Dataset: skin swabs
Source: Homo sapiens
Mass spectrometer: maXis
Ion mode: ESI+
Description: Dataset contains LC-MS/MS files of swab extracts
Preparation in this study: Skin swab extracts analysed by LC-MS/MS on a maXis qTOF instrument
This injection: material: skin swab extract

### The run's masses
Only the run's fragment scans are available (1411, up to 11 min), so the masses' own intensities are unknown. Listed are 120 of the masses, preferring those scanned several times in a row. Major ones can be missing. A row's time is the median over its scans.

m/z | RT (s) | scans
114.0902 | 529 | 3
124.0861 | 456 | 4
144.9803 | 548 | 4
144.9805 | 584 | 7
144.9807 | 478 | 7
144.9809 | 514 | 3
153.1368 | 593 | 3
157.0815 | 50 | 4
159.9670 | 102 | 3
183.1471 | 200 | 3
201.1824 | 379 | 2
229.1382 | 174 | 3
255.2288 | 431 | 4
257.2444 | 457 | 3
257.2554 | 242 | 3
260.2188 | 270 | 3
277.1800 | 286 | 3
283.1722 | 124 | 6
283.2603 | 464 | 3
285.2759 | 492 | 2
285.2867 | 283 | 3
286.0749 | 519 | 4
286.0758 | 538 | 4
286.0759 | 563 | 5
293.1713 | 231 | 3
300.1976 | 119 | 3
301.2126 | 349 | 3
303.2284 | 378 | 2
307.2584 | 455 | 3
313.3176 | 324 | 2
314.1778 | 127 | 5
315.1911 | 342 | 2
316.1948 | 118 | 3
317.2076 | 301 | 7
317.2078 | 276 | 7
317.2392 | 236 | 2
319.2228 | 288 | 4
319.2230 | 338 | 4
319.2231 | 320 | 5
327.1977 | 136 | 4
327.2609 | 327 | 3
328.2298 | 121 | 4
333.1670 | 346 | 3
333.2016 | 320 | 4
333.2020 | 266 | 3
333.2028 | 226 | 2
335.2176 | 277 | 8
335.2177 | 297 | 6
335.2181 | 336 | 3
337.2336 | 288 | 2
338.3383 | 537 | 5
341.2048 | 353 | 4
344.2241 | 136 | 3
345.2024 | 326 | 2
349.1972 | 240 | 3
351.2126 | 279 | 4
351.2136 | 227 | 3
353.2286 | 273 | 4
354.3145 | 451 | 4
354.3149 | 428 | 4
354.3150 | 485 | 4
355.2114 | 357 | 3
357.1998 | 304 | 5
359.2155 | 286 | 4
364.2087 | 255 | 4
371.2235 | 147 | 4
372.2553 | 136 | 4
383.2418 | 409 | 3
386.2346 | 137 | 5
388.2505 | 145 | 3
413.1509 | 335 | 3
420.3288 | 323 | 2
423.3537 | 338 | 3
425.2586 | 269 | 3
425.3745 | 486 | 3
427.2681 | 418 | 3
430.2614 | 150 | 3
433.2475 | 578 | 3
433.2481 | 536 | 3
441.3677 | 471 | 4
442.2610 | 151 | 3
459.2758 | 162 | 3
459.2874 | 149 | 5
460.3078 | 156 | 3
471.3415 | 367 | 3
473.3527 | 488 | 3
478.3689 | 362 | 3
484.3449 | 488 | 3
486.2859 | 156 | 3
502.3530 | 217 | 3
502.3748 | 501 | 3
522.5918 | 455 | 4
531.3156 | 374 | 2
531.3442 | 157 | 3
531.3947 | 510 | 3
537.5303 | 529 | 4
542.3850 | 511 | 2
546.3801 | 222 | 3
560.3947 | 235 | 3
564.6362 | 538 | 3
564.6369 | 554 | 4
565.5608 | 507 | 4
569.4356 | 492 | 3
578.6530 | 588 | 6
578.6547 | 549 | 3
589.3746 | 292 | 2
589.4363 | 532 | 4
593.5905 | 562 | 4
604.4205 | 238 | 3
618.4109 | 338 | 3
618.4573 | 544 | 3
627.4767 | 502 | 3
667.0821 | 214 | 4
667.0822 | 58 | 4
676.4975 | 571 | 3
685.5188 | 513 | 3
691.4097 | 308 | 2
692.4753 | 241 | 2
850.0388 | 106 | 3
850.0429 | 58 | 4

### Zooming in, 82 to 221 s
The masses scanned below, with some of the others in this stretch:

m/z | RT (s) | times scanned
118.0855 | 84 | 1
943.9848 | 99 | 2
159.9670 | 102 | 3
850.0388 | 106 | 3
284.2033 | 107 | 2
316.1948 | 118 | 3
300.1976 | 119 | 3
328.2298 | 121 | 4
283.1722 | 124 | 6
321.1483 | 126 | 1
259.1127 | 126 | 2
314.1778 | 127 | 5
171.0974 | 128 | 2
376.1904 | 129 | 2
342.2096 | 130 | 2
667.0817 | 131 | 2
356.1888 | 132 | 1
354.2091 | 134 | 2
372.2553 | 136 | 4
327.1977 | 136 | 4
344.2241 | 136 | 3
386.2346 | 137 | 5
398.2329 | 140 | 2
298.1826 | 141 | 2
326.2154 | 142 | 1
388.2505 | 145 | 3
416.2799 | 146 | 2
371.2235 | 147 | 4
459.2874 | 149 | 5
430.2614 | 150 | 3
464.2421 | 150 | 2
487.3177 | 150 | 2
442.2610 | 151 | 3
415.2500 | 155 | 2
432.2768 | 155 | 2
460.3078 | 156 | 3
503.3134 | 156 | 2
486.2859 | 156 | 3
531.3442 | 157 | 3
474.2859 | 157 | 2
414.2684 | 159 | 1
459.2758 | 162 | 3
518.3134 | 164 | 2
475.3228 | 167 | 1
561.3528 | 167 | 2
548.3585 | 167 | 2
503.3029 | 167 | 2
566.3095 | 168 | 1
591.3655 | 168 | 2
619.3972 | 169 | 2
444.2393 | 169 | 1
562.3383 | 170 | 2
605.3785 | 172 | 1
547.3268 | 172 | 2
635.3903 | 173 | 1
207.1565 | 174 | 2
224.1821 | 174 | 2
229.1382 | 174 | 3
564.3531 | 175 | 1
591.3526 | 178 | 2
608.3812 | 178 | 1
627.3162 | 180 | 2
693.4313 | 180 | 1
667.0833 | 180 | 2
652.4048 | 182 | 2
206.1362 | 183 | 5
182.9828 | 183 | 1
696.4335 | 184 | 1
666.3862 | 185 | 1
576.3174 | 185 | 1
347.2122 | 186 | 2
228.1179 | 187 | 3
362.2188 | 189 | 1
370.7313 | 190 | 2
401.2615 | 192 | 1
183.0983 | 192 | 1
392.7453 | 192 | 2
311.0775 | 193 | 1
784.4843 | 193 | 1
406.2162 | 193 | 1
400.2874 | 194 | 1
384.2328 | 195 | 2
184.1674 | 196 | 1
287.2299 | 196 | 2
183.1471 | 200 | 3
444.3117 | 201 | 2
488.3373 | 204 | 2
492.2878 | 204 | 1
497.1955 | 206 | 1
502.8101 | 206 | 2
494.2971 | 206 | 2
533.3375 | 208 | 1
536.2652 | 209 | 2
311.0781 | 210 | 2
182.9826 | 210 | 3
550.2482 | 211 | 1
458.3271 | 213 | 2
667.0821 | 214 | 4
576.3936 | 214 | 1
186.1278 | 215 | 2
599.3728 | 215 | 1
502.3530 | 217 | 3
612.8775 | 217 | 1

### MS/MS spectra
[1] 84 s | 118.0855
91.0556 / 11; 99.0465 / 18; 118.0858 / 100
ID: Best ion formula, uncertain: C5H12NO2+. This scan alone may not settle the call.

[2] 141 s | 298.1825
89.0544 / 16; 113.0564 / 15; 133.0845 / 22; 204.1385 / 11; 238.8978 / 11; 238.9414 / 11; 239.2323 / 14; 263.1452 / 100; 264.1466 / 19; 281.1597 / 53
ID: Neutral losses: H2O + NH3 to 263.1452. Formula candidates: C16H28NO2S+, score 0.22. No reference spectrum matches.

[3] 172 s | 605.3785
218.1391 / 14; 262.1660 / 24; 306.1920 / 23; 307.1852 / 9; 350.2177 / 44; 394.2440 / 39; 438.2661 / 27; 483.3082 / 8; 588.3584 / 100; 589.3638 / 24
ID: Best ion formula, uncertain: C26H57N2O13+. Another ion of the same compound would help confirm this.

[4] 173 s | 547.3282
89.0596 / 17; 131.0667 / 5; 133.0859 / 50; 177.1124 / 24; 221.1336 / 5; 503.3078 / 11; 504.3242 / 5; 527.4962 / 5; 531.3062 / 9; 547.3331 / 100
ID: Assigned ions: 177.1124 C8H17O4+, 133.0859 C6H13O3+. [M+H]+ of C24H50O13; best candidate, uncertain: dodecaethylene glycol, OCCOCCOCCOCCOCCOCCOCCOCCOCCOCCOCCOCCO. Class: Organooxygen compounds.
Chance of each structure for C24H50O13 [M+H]+: dodecaethylene glycol, OCCOCCOCCOCCOCCOCCOCCOCCOCCOCCOCCOCCO: 60% | OCCOCCOCCOCCOCCOCCCCOCCOCCOCCOCCOCCOO: 11% | COC(COCCOCCOCCOCCOCCOCCOCCOCCOCCOCCO)OC: 3% | not listed: 26%

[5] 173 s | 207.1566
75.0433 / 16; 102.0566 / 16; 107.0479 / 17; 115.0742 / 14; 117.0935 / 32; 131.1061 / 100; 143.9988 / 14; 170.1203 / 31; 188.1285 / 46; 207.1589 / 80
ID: Small ions: 75.0433 C3H7O2+. Formula: undetermined. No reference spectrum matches.

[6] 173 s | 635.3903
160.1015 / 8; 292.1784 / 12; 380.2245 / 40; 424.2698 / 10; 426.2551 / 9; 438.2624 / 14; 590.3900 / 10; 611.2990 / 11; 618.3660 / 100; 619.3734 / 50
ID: Best ion formula, uncertain: C28H59O15+. This scan alone may not settle the call.

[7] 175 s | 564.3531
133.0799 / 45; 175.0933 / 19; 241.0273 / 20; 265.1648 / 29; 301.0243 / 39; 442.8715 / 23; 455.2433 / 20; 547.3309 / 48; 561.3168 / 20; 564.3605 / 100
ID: Comes out with scan 4, and together they fit one molecule, C24H50O13, as [M+H]+ there and [M+NH4]+ here. The ion is then C24H54NO13+.

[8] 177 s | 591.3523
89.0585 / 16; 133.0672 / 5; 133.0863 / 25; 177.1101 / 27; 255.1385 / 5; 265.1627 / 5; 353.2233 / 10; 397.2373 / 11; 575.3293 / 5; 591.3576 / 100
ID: Likely HO-PEG13-OH, OCCOCCOCCOCCOCCOCCOCCOCCOCCOCCOCCOCCOCCO or a close isomer (C26H54O14, [M+H]+).
Chance of each structure for C26H54O14 [M+H]+: HO-PEG13-OH, OCCOCCOCCOCCOCCOCCOCCOCCOCCOCCOCCOCCOCCO: 43% | not listed: 57%

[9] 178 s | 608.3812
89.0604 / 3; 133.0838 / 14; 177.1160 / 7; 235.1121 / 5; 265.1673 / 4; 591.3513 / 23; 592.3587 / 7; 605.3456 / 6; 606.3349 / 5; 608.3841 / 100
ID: Elutes with scan 8, and the two masses fit one molecule, C26H54O14, as [M+H]+ there and [M+NH4]+ here. So this ion is probably C26H58NO14+.

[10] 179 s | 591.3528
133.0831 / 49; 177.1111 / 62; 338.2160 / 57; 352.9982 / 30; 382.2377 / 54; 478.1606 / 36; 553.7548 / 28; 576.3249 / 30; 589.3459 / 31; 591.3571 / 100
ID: Best ion formula, uncertain: C26H55O14+. This scan alone may not settle the call. Some main peaks are unassigned, so the spectrum may be mixed.

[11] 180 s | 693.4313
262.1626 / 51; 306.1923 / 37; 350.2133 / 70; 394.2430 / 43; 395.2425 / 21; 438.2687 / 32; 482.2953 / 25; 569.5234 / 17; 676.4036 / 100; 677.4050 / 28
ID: Neutral losses: NH3 to 676.4036. Formula candidates: C37H61N2O10+, score 0.31. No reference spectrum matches.

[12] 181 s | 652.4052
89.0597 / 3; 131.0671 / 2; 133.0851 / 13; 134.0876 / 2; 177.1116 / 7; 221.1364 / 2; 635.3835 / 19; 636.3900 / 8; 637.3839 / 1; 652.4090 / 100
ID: Neutral losses: NH3 to 635.3835. [M+NH4]+ of C28H58O15, probably HO-PEG14-OH, OCCOCCOCCOCCOCCOCCOCCOCCOCCOCCOCCOCCOCCOCCO. Class: Organooxygen compounds.
Chance of each structure for C28H58O15 [M+NH4]+: HO-PEG14-OH, OCCOCCOCCOCCOCCOCCOCCOCCOCCOCCOCCOCCOCCOCCO: 81% | not listed: 19%

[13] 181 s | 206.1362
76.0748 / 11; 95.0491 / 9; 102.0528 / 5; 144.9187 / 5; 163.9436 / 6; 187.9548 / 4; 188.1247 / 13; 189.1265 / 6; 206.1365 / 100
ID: Neutral losses: H2O to 188.1247. Best ion formula, uncertain: C9H20NO4+. This scan alone may not settle the call.

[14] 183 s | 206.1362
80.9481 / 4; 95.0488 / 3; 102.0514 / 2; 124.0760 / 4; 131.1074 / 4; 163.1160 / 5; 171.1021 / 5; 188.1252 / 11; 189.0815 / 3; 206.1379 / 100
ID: Neutral losses: H2O to 188.1252. Ion formula C9H20NO4+; adduct and structure open. This scan alone may not settle the call.

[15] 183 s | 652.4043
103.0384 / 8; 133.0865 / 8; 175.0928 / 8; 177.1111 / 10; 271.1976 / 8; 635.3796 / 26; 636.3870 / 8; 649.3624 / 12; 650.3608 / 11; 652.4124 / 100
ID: Neutral losses: NH3 to 635.3796. Best ion formula, uncertain: C28H62NO15+. This scan alone may not settle the call.

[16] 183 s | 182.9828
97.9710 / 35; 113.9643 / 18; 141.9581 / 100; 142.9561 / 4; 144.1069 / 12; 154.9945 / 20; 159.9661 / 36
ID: Reads as inorganic or metal-containing ion.

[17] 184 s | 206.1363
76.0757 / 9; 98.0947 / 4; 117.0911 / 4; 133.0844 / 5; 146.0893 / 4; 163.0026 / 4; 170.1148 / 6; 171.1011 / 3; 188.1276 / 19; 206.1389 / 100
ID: Neutral losses: 2 H2O to 170.1148. [M+H]+ of C9H19NO4, probably Dexpanthenol, CC(C)(CO)C(O)C(=O)NCCCO. This scan alone may not settle the call.
Chance of each structure for C9H19NO4 [M+H]+: Dexpanthenol, CC(C)(CO)C(O)C(=O)NCCCO: 78% | not listed: 22%

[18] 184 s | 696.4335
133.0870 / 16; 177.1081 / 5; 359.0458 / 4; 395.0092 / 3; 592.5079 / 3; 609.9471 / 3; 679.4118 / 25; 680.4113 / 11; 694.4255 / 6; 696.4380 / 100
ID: Neutral losses: NH3 to 679.4118. Best ion formula, uncertain: C30H66NO16+.

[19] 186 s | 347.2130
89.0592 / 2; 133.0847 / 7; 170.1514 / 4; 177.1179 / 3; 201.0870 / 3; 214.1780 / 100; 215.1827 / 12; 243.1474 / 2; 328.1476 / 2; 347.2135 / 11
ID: Best ion formula, uncertain: C16H31N2O6+. This scan alone may not settle the call.
Chance of each structure for C16H30N2O6 [M+H]+: CCCCCCCC(=O)NCCN(CCOCC(=O)O)CC(=O)O: 36% | not listed: 64%

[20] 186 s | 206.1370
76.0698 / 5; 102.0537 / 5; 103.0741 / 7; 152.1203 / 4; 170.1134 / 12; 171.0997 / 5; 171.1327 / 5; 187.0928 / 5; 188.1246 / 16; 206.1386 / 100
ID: Neutral losses: H2O + NH3 to 171.0997. Fragment formulas: 103.0741 C5H11O2+, 102.0537 C4H8NO2+. Ion formula C9H20NO4+; adduct and structure open.

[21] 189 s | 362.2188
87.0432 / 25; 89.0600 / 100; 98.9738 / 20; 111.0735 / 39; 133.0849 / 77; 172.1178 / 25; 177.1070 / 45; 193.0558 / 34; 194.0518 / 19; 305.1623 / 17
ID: Small ions: 89.0600 C4H9O2+, 87.0432 C4H7O2+. Formula: undetermined. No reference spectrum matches.

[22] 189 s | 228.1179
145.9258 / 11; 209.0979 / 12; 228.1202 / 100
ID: Best ion formula, uncertain: C9H19NNaO4+. Another ion of the same compound would help confirm this.

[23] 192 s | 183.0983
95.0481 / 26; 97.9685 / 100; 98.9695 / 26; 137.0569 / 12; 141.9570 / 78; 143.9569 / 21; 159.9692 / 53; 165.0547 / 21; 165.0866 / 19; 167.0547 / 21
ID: Reads as inorganic or metal-containing ion.

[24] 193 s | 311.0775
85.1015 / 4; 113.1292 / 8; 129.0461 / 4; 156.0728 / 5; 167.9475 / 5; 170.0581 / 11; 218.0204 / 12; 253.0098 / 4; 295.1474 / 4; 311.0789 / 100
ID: Neutral losses: C2H8NO4P to 170.0581. Small ions: 85.1015 C6H13+. Formula: undetermined. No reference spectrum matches.

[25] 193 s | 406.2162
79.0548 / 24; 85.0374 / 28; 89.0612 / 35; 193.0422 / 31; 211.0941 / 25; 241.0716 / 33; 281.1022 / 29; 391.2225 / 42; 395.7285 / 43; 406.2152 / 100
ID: Small ions: 89.0612 C4H9O2+, 79.0548 C6H7+. Formula: undetermined. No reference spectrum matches.

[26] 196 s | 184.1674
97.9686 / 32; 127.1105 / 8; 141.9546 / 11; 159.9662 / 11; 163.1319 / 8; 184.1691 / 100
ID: Best ion formula, uncertain: C11H22NO+. Possibly formed in the source.

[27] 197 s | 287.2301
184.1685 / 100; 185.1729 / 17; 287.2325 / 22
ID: [M+H]+ of C15H30N2O3; best candidate, uncertain: carboxymethyl-dimethyl-[3-(octanoylamino)propyl]azanium, CCCCCCCC(=O)NCCC[N+](C)(C)CC(=O)[O-]. This scan alone may not settle the call.
Chance of each structure for C15H30N2O3 [M+H]+: carboxymethyl-dimethyl-[3-(octanoylamino)propyl]azanium, CCCCCCCC(=O)NCCC[N+](C)(C)CC(=O)[O-]: 62% | not listed: 38%

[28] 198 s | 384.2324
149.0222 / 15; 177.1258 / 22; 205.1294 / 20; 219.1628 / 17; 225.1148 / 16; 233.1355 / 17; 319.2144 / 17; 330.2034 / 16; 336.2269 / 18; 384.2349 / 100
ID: Neutral losses: 3 H2O to 330.2034. Best ion formula, uncertain: C18H35NNaO6+. Another ion of the same compound would help confirm this.

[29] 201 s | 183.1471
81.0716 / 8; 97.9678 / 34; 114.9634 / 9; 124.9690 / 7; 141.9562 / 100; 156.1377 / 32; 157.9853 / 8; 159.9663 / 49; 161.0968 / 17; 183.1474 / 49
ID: Neutral losses: HCN to 156.1377. C10H19N2O+; most likely C10H18N2O as [M+H]+. No structure assigned. Some main peaks are unassigned, so the spectrum may be mixed.

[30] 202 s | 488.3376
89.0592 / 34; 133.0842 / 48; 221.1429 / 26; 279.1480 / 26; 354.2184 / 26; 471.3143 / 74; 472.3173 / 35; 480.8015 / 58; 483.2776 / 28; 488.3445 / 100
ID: Neutral losses: NH3 to 471.3143. Small ions: 89.0592 C4H9O2+. Formula: undetermined. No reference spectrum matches.

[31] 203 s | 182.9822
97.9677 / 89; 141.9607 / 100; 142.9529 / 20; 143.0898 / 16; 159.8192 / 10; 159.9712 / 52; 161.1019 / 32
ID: Reads as inorganic or metal-containing ion. This scan alone may not settle the call.

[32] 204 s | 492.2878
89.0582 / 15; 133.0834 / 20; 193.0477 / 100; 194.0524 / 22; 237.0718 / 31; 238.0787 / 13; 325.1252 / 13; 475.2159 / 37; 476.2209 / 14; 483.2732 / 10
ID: Small ions: 89.0582 C4H9O2+. Formula: undetermined. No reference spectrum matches.

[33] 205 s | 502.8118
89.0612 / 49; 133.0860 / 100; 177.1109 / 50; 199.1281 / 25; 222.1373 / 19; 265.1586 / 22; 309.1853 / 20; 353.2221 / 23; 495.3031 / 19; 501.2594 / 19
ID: Small ions: 89.0612 C4H9O2+. Formula: undetermined. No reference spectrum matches.

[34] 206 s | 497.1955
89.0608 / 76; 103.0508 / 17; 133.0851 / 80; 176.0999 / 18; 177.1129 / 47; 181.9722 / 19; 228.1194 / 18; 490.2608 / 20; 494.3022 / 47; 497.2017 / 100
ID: C22H34NaO11+; most likely C22H34O11 as [M+Na]+. No structure assigned. Class: Benzene and substituted derivatives. Another ion of the same compound would help confirm this.

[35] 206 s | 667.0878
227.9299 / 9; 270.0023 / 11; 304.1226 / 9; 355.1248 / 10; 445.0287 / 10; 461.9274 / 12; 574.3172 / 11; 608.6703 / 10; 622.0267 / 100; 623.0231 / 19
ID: Neutral losses: C2H7N to 622.0267. Formula: undetermined. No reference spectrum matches.

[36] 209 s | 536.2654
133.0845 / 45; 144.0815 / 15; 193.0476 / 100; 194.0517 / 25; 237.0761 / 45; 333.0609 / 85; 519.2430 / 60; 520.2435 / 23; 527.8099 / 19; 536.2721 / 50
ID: Neutral losses: NH3 to 519.2430. Best ion formula, uncertain: C24H42NO12+. Class: Benzene and substituted derivatives. This scan alone may not settle the call.

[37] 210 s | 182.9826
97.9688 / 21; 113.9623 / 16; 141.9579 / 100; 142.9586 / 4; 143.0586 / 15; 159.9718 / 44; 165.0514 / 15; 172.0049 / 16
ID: Reads as inorganic or metal-containing ion.

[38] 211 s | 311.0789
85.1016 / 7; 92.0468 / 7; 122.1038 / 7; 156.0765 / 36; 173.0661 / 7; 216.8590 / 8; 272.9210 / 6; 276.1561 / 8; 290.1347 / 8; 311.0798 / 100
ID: Assigned ions: 173.0661 C5H9N4O3+, 156.0765 C6H10N3O2+. Likely Sulfadimethoxine, COc1cc(NS(=O)(=O)c2ccc(N)cc2)nc(OC)n1 or a close isomer (C12H14N4O4S, [M+H]+).

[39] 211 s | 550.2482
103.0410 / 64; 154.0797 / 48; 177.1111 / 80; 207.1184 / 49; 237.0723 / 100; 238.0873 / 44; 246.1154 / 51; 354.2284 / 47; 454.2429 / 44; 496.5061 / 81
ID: Formula: undetermined. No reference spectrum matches.

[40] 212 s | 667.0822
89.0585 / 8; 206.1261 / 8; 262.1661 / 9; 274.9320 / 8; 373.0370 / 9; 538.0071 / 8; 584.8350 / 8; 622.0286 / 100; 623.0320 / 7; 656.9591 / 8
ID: Neutral losses: C2H7N to 622.0286. Small ions: 89.0585 C4H9O2+. Formula: undetermined. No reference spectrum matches.

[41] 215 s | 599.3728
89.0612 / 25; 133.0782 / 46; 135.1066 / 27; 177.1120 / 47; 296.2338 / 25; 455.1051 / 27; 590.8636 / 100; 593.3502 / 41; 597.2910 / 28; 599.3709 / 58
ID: Small ions: 89.0612 C4H9O2+. Formula: undetermined. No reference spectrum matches.

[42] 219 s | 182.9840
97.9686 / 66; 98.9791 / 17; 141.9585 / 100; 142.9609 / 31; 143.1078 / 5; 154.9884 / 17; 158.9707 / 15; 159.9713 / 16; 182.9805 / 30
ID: Reads as inorganic or metal-containing ion. This scan alone may not settle the call.

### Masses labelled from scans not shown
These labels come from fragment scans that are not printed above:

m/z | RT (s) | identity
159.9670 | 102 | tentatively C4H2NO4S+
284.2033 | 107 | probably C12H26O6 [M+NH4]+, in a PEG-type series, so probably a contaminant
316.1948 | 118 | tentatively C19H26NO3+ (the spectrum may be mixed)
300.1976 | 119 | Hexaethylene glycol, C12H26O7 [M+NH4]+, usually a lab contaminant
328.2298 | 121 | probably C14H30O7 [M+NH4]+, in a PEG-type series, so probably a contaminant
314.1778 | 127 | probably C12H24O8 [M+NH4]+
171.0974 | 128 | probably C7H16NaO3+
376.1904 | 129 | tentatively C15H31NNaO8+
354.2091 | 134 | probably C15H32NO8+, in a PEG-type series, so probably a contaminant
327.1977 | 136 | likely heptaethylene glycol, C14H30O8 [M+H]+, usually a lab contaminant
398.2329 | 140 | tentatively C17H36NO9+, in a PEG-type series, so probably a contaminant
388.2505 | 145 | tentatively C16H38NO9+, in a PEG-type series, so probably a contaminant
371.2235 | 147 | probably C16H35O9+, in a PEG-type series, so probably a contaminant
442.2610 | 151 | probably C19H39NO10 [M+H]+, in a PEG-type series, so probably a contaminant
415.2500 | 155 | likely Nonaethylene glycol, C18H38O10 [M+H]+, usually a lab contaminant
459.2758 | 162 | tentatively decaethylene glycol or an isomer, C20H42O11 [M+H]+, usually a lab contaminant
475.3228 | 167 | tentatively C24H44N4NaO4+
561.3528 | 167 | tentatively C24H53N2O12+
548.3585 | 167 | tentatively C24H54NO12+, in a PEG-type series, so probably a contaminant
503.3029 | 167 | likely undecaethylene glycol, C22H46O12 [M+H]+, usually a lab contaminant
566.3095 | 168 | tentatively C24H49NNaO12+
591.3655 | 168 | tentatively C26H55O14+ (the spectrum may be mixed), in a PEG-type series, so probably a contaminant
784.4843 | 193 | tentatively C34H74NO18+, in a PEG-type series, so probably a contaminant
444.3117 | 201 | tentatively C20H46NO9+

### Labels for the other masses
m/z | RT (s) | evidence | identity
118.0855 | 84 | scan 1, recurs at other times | tentatively C5H12NO2+ (perhaps background, or a peak's tail)
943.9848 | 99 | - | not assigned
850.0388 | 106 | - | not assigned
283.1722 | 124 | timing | probably [M+H]+ of the molecule that gives 300.1976 (Hexaethylene glycol), usually a lab contaminant
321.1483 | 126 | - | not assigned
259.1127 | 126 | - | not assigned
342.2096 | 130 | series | likely a PEG-type polymer or detergent, in a series with steps of C2H4O
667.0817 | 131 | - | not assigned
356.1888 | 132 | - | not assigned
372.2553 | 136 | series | likely a PEG-type polymer or detergent, in a series with steps of C2H4O
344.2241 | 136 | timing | probably [M+NH4]+ of the molecule that gives 327.1977 (likely heptaethylene glycol), usually a lab contaminant
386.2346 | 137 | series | likely a PEG-type polymer or detergent, in a series with steps of C2H4O
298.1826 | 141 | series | likely a PEG-type polymer or detergent, in a series with steps of C2H4O
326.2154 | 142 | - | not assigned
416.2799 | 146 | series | likely a PEG-type polymer or detergent, in a series with steps of C2H4O
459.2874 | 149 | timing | probably [M+NH4]+ of the molecule that gives 442.2610 (C19H39NO10), in a PEG-type series, so probably a contaminant
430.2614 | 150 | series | likely a PEG-type polymer or detergent, in a series with steps of C2H4O
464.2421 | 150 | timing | probably [M+Na]+ of the molecule that gives 442.2610 (C19H39NO10), in a PEG-type series, so probably a contaminant
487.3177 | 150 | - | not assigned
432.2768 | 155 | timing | probably [M+NH4]+ of the molecule that gives 415.2500 (likely Nonaethylene glycol), usually a lab contaminant
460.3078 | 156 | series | likely a PEG-type polymer or detergent, in a series with steps of C2H4O
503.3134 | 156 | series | likely a PEG-type polymer or detergent, in a series with steps of C2H4O
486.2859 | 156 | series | likely a PEG-type polymer or detergent, in a series with steps of C2H4O
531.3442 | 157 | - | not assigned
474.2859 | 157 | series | likely a PEG-type polymer or detergent, in a series with steps of C2H4O
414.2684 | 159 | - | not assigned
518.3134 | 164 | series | likely a PEG-type polymer or detergent, in a series with steps of C2H4O
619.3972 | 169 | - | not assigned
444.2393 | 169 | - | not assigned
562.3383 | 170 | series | likely a PEG-type polymer or detergent, in a series with steps of C2H4O
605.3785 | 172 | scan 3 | tentatively C26H57N2O13+
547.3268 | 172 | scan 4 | tentatively dodecaethylene glycol, C24H50O13 [M+H]+, usually a lab contaminant
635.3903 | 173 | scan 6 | tentatively C28H59O15+, in a PEG-type series, so probably a contaminant
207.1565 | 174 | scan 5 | not assigned
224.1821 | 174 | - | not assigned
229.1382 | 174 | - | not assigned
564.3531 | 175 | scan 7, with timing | probably [M+NH4]+ of the molecule that gives 547.3268 (tentatively dodecaethylene glycol), usually a lab contaminant
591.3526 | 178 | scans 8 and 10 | likely HO-PEG13-OH or an isomer, C26H54O14 [M+H]+, usually a lab contaminant
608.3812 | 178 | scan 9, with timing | probably [M+NH4]+ of the molecule that gives 591.3526 (likely HO-PEG13-OH or an isomer), usually a lab contaminant
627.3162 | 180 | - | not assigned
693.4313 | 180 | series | likely a PEG-type polymer or detergent, in a series with steps of C2H4O
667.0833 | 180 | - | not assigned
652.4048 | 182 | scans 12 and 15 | likely HO-PEG14-OH, C28H58O15 [M+NH4]+, usually a lab contaminant
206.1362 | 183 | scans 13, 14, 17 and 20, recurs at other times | likely Dexpanthenol, C9H19NO4 [M+H]+ (perhaps background, or a peak's tail)
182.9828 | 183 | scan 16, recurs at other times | probably an inorganic or metal-containing ion (perhaps background, or a peak's tail)
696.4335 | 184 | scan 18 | tentatively C30H66NO16+, in a PEG-type series, so probably a contaminant
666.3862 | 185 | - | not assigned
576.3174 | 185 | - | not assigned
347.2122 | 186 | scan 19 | tentatively C16H31N2O6+
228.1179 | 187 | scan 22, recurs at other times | tentatively C9H19NNaO4+ (perhaps background, or a peak's tail)
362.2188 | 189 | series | likely a PEG-type polymer or detergent, in a series with steps of C2H4O
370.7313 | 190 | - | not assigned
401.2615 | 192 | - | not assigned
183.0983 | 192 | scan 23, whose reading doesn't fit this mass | not assigned
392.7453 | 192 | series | likely a PEG-type polymer or detergent, in a series with steps of C2H4O
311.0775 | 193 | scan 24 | not assigned
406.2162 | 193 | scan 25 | not assigned
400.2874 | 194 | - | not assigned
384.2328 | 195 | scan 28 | tentatively C18H35NNaO6+, in a PEG-type series, so probably a contaminant
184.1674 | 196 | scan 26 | tentatively C11H22NO+
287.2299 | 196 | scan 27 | tentatively carboxymethyl-dimethyl-[3-(octanoylamino)propyl]azanium, C15H30N2O3 [M+H]+, usually a lab contaminant
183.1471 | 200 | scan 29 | probably C10H18N2O [M+H]+ (the spectrum may be mixed)
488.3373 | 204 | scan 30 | not assigned
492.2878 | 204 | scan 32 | not assigned
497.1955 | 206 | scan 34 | probably C22H34O11 [M+Na]+
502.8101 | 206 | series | likely a PEG-type polymer or detergent, in a series with steps of C2H4O
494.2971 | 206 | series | likely a PEG-type polymer or detergent, in a series with steps of C2H4O
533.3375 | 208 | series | likely a PEG-type polymer or detergent, in a series with steps of C2H4O
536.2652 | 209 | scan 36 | tentatively C24H42NO12+
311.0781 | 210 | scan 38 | likely Sulfadimethoxine or an isomer, C12H14N4O4S [M+H]+, often an added standard
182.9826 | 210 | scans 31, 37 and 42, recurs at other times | probably an inorganic or metal-containing ion (perhaps background, or a peak's tail)
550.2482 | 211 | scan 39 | not assigned
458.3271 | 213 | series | likely a PEG-type polymer or detergent, in a series with steps of C2H4O
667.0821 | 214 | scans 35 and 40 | not assigned
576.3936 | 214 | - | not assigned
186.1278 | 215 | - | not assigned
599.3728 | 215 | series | likely a PEG-type polymer or detergent, in a series with steps of C2H4O
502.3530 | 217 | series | likely a PEG-type polymer or detergent, in a series with steps of C2H4O
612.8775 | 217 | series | likely a PEG-type polymer or detergent, in a series with steps of C2H4O

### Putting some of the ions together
- At 119 s, 2 masses probably come from one molecule, Hexaethylene glycol (C12H26O7), usually a lab contaminant: 300.1976 [M+NH4]+ and 283.1722 [M+H]+.
- At 136 s, 2 masses probably come from one molecule, likely heptaethylene glycol (C14H30O8), usually a lab contaminant: 327.1977 [M+H]+ and 344.2241 [M+NH4]+.
- At 151 s, 3 masses probably come from one molecule, C19H39NO10, in a PEG-type series, so probably a contaminant: 442.2610 [M+H]+, 464.2421 [M+Na]+ and 459.2874 [M+NH4]+.
- At 155 s, 2 masses probably come from one molecule, likely Nonaethylene glycol (C18H38O10), usually a lab contaminant: 415.2500 [M+H]+ and 432.2768 [M+NH4]+.
- At 172 s, 2 masses probably come from one molecule, tentatively dodecaethylene glycol (C24H50O13), usually a lab contaminant: 547.3268 [M+H]+ and 564.3531 [M+NH4]+.
- At 178 s, 2 masses probably come from one molecule, likely HO-PEG13-OH or an isomer (C26H54O14), usually a lab contaminant: 591.3526 [M+H]+ and 608.3812 [M+NH4]+.